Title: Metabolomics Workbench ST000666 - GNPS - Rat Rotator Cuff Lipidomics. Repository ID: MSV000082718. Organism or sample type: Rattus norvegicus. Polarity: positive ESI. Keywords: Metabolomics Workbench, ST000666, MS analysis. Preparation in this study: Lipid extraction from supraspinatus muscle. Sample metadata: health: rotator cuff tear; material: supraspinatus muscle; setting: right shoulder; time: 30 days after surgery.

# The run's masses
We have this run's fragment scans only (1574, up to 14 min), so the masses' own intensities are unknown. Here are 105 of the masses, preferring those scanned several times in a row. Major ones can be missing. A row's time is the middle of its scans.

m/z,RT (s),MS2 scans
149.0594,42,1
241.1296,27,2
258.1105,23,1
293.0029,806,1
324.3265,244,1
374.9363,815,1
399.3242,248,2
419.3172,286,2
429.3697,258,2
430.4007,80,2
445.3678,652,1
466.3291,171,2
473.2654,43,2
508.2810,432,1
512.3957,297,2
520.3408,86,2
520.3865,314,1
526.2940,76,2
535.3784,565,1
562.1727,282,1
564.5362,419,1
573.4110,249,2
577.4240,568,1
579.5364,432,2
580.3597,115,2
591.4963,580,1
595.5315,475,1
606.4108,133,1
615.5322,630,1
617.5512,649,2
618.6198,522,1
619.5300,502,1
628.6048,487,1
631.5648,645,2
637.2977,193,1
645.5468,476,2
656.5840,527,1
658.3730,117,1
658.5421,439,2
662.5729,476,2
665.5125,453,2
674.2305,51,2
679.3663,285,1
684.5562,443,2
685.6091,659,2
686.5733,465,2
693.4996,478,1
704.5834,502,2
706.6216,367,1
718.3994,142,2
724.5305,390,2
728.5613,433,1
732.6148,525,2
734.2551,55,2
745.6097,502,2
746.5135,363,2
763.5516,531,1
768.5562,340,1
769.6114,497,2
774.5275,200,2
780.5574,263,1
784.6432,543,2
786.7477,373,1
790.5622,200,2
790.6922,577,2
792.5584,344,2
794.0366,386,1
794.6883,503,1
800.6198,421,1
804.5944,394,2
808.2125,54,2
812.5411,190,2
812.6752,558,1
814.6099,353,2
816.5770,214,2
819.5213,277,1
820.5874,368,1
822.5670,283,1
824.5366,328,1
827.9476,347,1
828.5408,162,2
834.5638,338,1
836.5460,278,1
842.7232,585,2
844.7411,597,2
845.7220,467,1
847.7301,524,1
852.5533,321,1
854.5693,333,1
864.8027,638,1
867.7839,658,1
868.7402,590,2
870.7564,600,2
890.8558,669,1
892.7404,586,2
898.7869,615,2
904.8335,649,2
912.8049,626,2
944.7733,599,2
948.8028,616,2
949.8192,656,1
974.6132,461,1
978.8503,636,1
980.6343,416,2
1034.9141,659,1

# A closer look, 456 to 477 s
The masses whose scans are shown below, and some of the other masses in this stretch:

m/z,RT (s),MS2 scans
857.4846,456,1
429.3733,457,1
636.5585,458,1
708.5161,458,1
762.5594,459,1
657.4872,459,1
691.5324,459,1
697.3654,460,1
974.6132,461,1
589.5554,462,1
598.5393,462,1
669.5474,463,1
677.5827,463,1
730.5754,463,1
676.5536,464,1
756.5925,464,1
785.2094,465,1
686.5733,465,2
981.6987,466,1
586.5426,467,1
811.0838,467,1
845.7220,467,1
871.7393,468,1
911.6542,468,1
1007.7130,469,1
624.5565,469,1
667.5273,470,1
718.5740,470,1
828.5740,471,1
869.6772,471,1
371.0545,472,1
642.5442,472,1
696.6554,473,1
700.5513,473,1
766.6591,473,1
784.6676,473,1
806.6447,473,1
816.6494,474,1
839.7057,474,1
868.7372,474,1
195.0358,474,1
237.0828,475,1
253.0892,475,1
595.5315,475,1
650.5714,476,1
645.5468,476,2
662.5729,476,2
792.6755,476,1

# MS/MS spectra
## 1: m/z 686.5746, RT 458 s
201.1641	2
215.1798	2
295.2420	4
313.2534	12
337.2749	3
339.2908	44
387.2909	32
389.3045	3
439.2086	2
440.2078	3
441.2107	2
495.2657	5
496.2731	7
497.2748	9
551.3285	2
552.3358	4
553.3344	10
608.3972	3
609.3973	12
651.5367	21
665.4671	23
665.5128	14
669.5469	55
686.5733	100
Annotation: Lipid: DG 18:1_22:5 (C43H72O5, [M+NH4]+).
Fragment ions: m/z 686.5733 C43H76NO5+ precursor | m/z 669.5469 C43H73O5+ (NH3 lost) | m/z 651.5367 C43H71O4+ (H2O + NH3 lost) | m/z 389.3045 C25H41O3+ | m/z 387.2909 C25H39O3+ | m/z 339.2908 C21H39O3+ | m/z 337.2749 C21H37O3+ | m/z 313.2534 C22H33O+ | m/z 295.2420 C22H31+ | m/z 215.1798 C16H23+

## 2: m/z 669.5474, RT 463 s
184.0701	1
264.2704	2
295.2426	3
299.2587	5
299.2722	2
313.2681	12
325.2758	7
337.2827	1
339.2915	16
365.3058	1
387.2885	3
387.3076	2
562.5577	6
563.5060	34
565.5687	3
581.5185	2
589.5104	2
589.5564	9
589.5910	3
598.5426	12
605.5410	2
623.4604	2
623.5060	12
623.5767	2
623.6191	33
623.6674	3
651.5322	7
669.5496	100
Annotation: Appears at about the same time as scan 1, and together they fit one molecule, C43H72O5, as [M+NH4]+ there and [M+H]+ here. So this ion is probably C43H73O5+.
Fragment ions: m/z 669.5496 C43H73O5+ precursor | m/z 651.5322 C43H71O4+ (H2O lost) | m/z 623.5060 C41H67O4+ (C2H6O lost) | m/z 563.5060 C36H67O4+ | m/z 387.2885 C25H39O3+ | m/z 365.3058 C23H41O3+ | m/z 339.2915 C21H39O3+ | m/z 325.2758 C20H37O3+ | m/z 299.2722 C22H35+ | m/z 299.2587 C18H35O3+ | m/z 295.2426 C22H31+

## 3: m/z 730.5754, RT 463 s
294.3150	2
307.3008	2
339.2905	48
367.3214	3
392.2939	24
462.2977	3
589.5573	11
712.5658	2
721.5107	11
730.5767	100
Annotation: A weak lead: PE O-36:2, C41H80NO7P, [M+H]+. (p = 0.54).
Fragment ions: m/z 730.5767 C41H81NO7P+ precursor | m/z 712.5658 C41H79NO6P+ (H2O lost) | m/z 589.5573 C39H73O3+ | m/z 462.2977 C23H45NO6P+ | m/z 367.3214 C23H43O3+ | m/z 339.2905 C21H39O3+

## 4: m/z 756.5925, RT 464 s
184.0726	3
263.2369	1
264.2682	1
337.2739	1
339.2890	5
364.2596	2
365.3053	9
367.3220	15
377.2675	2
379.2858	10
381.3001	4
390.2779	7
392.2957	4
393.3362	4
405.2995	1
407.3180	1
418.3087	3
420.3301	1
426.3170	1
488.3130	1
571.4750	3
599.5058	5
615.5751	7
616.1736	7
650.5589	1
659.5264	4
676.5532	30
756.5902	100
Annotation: Ion formula C43H83NO7P+; adduct and structure open. (p = 0.95). Likely class: Glycerophospholipids.
Fragment ions: m/z 756.5902 C43H83NO7P+ precursor | m/z 615.5751 C41H75O3+ | m/z 488.3130 C25H47NO6P+ | m/z 418.3087 C22H45NO4P+ | m/z 407.3180 C25H43O4+ | m/z 405.2995 C25H41O4+ | m/z 393.3362 C25H45O3+ | m/z 392.2957 C27H38NO+ | m/z 381.3001 C23H41O4+ | m/z 379.2858 C23H39O4+ | m/z 377.2675 C23H37O4+ | m/z 367.3220 C23H43O3+ | m/z 365.3053 C23H41O3+ | m/z 339.2890 C21H39O3+ | m/z 337.2739 C21H37O3+ | m/z 264.2682 C18H34N+

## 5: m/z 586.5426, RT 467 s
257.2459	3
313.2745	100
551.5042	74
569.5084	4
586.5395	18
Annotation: diacylglycerol; DG 16:0_16:0; C35H68O5; [M+NH4]+. Branching and the place of the chain on the backbone are not determined.
Fragment ions: m/z 586.5395 C35H72NO5+ precursor | m/z 551.5042 C35H67O4+ (H2O + NH3 lost) | m/z 313.2745 C19H37O3+

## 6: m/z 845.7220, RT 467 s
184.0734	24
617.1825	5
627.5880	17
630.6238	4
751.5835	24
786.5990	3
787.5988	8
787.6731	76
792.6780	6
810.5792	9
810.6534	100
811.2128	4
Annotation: Best ion formula, uncertain: C48H97N2O9+. A better scan would help confirm this.

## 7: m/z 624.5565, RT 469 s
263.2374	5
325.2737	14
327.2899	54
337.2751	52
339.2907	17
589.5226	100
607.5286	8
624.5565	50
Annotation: DG 17:0_18:2, C38H70O5, [M+NH4]+; diacylglycerol by its class-specific fragments.
Fragment ions: m/z 624.5565 C38H74NO5+ precursor | m/z 607.5286 C38H71O5+ (NH3 lost) | m/z 589.5226 C38H69O4+ (H2O + NH3 lost) | m/z 339.2907 C21H39O3+ | m/z 337.2751 C21H37O3+ | m/z 327.2899 C20H39O3+ | m/z 325.2737 C20H37O3+ | m/z 263.2374 C18H31O+

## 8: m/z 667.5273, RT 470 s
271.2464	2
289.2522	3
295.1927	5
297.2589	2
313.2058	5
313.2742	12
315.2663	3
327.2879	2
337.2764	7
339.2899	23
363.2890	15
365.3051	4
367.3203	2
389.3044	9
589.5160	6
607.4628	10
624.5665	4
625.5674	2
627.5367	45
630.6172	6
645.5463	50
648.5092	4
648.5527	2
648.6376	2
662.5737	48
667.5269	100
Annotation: Best ion formula, uncertain: C41H72NaO5+.

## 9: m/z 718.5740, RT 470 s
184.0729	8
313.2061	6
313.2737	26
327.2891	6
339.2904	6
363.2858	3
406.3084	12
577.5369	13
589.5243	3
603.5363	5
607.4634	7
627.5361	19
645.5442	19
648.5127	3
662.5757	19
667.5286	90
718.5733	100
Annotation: A weak lead: PE O-35:1, C40H80NO7P, [M+H]+. (p = 0.59).
Fragment ions: m/z 718.5733 C40H81NO7P+ precursor | m/z 667.5286 C39H74NO5P+• | m/z 603.5363 C39H71O4+ | m/z 406.3084 C21H45NO4P+ | m/z 339.2904 C21H39O3+ | m/z 327.2891 C20H39O3+ | m/z 313.2737 C19H37O3+

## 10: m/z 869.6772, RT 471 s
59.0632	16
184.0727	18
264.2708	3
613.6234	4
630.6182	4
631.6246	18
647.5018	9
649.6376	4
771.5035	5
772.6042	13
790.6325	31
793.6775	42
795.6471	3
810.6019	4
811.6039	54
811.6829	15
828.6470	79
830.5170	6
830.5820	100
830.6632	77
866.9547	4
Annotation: Best ion formula, uncertain: C49H94N2O8P+. (p = 0.61).
Fragment ions: m/z 830.6632 C47H93NO8P+ (C2HN lost) | m/z 828.6470 C47H91NO8P+ (C2H3N lost) | m/z 810.6019 C46H85NO8P+ (C3H9N lost) | m/z 790.6325 C44H89NO8P+ (C5H5N lost) | m/z 772.6042 C47H83NO5P+

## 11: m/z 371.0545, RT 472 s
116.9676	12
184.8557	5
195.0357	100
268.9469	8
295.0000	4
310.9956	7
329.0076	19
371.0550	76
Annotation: Likely metal adduct ion. (p = 0.78)

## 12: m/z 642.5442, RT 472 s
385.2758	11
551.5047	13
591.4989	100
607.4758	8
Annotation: Best ion formula, uncertain: C41H72NO4+. (p = 0.62).
Fragment ions: m/z 591.4989 C40H65NO2+• | m/z 551.5047 C35H67O4+ (C6H5N lost) | m/z 385.2758 C25H37O3+

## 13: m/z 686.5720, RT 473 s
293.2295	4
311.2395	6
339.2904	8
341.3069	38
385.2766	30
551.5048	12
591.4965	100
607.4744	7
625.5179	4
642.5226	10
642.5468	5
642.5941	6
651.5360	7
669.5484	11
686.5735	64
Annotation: Lipid: DG 18:0_22:6 (C43H72O5, [M+NH4]+). Double-bond positions are not determined.
Fragment ions: m/z 686.5735 C43H76NO5+ precursor | m/z 669.5484 C43H73O5+ (NH3 lost) | m/z 651.5360 C43H71O4+ (H2O + NH3 lost) | m/z 642.5468 C41H72NO4+ (C2H4O lost) | m/z 642.5226 C41H70O5+• | m/z 591.4965 C37H67O5+ (C6H9N lost) | m/z 551.5048 C35H67O4+ | m/z 385.2766 C25H37O3+ | m/z 341.3069 C21H41O3+ | m/z 339.2904 C21H39O3+

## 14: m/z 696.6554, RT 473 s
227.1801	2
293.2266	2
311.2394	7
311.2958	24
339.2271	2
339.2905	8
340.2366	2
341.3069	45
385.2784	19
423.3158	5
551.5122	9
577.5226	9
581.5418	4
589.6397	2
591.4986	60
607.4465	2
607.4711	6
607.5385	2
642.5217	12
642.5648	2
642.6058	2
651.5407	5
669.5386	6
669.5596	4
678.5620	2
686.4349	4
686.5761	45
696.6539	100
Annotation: Best ion formula, uncertain: C43H86NO5+. A better scan would help confirm this.

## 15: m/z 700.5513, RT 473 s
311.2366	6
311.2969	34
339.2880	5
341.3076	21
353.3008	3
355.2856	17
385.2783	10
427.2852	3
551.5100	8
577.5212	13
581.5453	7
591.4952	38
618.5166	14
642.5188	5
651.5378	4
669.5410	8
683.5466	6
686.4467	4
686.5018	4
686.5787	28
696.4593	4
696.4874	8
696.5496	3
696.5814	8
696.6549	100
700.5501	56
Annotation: Best ion formula, uncertain: C43H74NO6+.

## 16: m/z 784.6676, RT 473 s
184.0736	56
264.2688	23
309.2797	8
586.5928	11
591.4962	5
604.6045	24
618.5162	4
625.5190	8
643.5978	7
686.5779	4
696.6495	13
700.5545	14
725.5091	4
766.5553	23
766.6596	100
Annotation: Precursor loses H2O to 766.6596, C6H12O6 to 604.6045.

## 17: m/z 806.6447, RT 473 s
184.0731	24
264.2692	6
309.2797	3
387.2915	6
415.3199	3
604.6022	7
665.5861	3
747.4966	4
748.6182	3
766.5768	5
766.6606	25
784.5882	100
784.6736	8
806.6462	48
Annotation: Best ion formula, uncertain: C46H89NNaO8+. This ion alone may not settle the call.

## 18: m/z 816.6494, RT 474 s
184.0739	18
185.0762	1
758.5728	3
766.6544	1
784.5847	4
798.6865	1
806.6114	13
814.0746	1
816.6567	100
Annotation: [M+H]+ of PC 38:1, C46H90NO8P (rule-based lipid annotation). Only the total of carbons and double bonds is known.
Fragment ions: m/z 816.6567 C46H91NO8P+ precursor | m/z 758.5728 C42H81NO8P+ (C4H10 lost)

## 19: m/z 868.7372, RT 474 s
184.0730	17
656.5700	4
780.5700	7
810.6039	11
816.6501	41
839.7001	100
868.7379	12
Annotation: Best ion formula, uncertain: C55H98NO6+. A better scan would help confirm this. (p = 0.75).
Fragment ions: m/z 868.7379 C55H98NO6+ precursor | m/z 839.7001 C53H93NO6+•

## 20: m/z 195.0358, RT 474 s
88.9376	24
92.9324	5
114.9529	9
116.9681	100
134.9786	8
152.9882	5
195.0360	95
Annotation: Likely inorganic or metal-containing ion. (p = 0.80)

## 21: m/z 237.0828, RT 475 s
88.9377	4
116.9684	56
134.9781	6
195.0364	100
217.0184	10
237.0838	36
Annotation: Likely inorganic or metal-containing ion. (p = 0.93)

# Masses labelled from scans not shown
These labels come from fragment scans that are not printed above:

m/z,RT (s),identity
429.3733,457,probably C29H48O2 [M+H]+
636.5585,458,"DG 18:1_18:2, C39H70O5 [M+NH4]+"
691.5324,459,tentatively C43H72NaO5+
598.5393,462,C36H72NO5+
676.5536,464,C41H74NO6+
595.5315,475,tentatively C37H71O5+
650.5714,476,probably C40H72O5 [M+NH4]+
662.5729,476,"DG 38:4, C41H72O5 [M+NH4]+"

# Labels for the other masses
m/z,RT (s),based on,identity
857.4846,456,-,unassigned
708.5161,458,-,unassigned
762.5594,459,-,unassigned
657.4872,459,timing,probably [M+K]+ of the molecule that gives 636.5585 (DG 18:1_18:2)
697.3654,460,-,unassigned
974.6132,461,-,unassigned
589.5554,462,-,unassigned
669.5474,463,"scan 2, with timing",probably [M+H]+ of the molecule that gives 686.5733 (DG 18:1_22:5)
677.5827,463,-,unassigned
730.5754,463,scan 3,"tentatively PE O-36:2, C41H80NO7P [M+H]+"
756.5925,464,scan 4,C43H83NO7P+
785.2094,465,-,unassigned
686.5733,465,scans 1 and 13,"DG 18:1_22:5, C43H72O5 [M+NH4]+"
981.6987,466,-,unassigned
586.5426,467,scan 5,"DG 16:0_16:0, C35H68O5 [M+NH4]+"
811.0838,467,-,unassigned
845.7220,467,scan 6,tentatively C48H97N2O9+
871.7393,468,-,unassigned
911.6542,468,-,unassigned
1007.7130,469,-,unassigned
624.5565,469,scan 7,"DG 17:0_18:2, C38H70O5 [M+NH4]+"
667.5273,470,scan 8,tentatively C41H72NaO5+
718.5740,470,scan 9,"tentatively PE O-35:1, C40H80NO7P [M+H]+"
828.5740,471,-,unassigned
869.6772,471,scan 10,tentatively C49H94N2O8P+
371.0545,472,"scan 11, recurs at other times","probably a metal adduct ion (perhaps background, or a peak's tail)"
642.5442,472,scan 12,tentatively C41H72NO4+
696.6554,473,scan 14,tentatively C43H86NO5+
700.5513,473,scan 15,tentatively C43H74NO6+
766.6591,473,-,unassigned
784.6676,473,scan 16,unassigned
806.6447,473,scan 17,tentatively C46H89NNaO8+
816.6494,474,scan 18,"PC 38:1, C46H90NO8P [M+H]+"
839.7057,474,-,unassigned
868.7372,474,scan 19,tentatively C55H98NO6+
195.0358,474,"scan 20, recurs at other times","probably an inorganic or metal-containing ion (perhaps background, or a peak's tail)"
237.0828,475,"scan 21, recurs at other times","probably an inorganic or metal-containing ion (perhaps background, or a peak's tail)"
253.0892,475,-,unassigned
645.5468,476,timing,probably [M+H]+ of the molecule that gives 662.5729 (DG 38:4)
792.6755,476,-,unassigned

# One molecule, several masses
- At 458 s, 2 masses probably come from one molecule, DG 18:1_18:2 (C39H70O5): 636.5585 [M+NH4]+ and 657.4872 [M+K]+.
- At 465 s, 2 masses probably come from one molecule, DG 18:1_22:5 (C43H72O5): 686.5733 [M+NH4]+ and 669.5474 [M+H]+.
- At 476 s, 2 masses probably come from one molecule, DG 38:4 (C41H72O5): 662.5729 [M+NH4]+ and 645.5468 [M+H]+.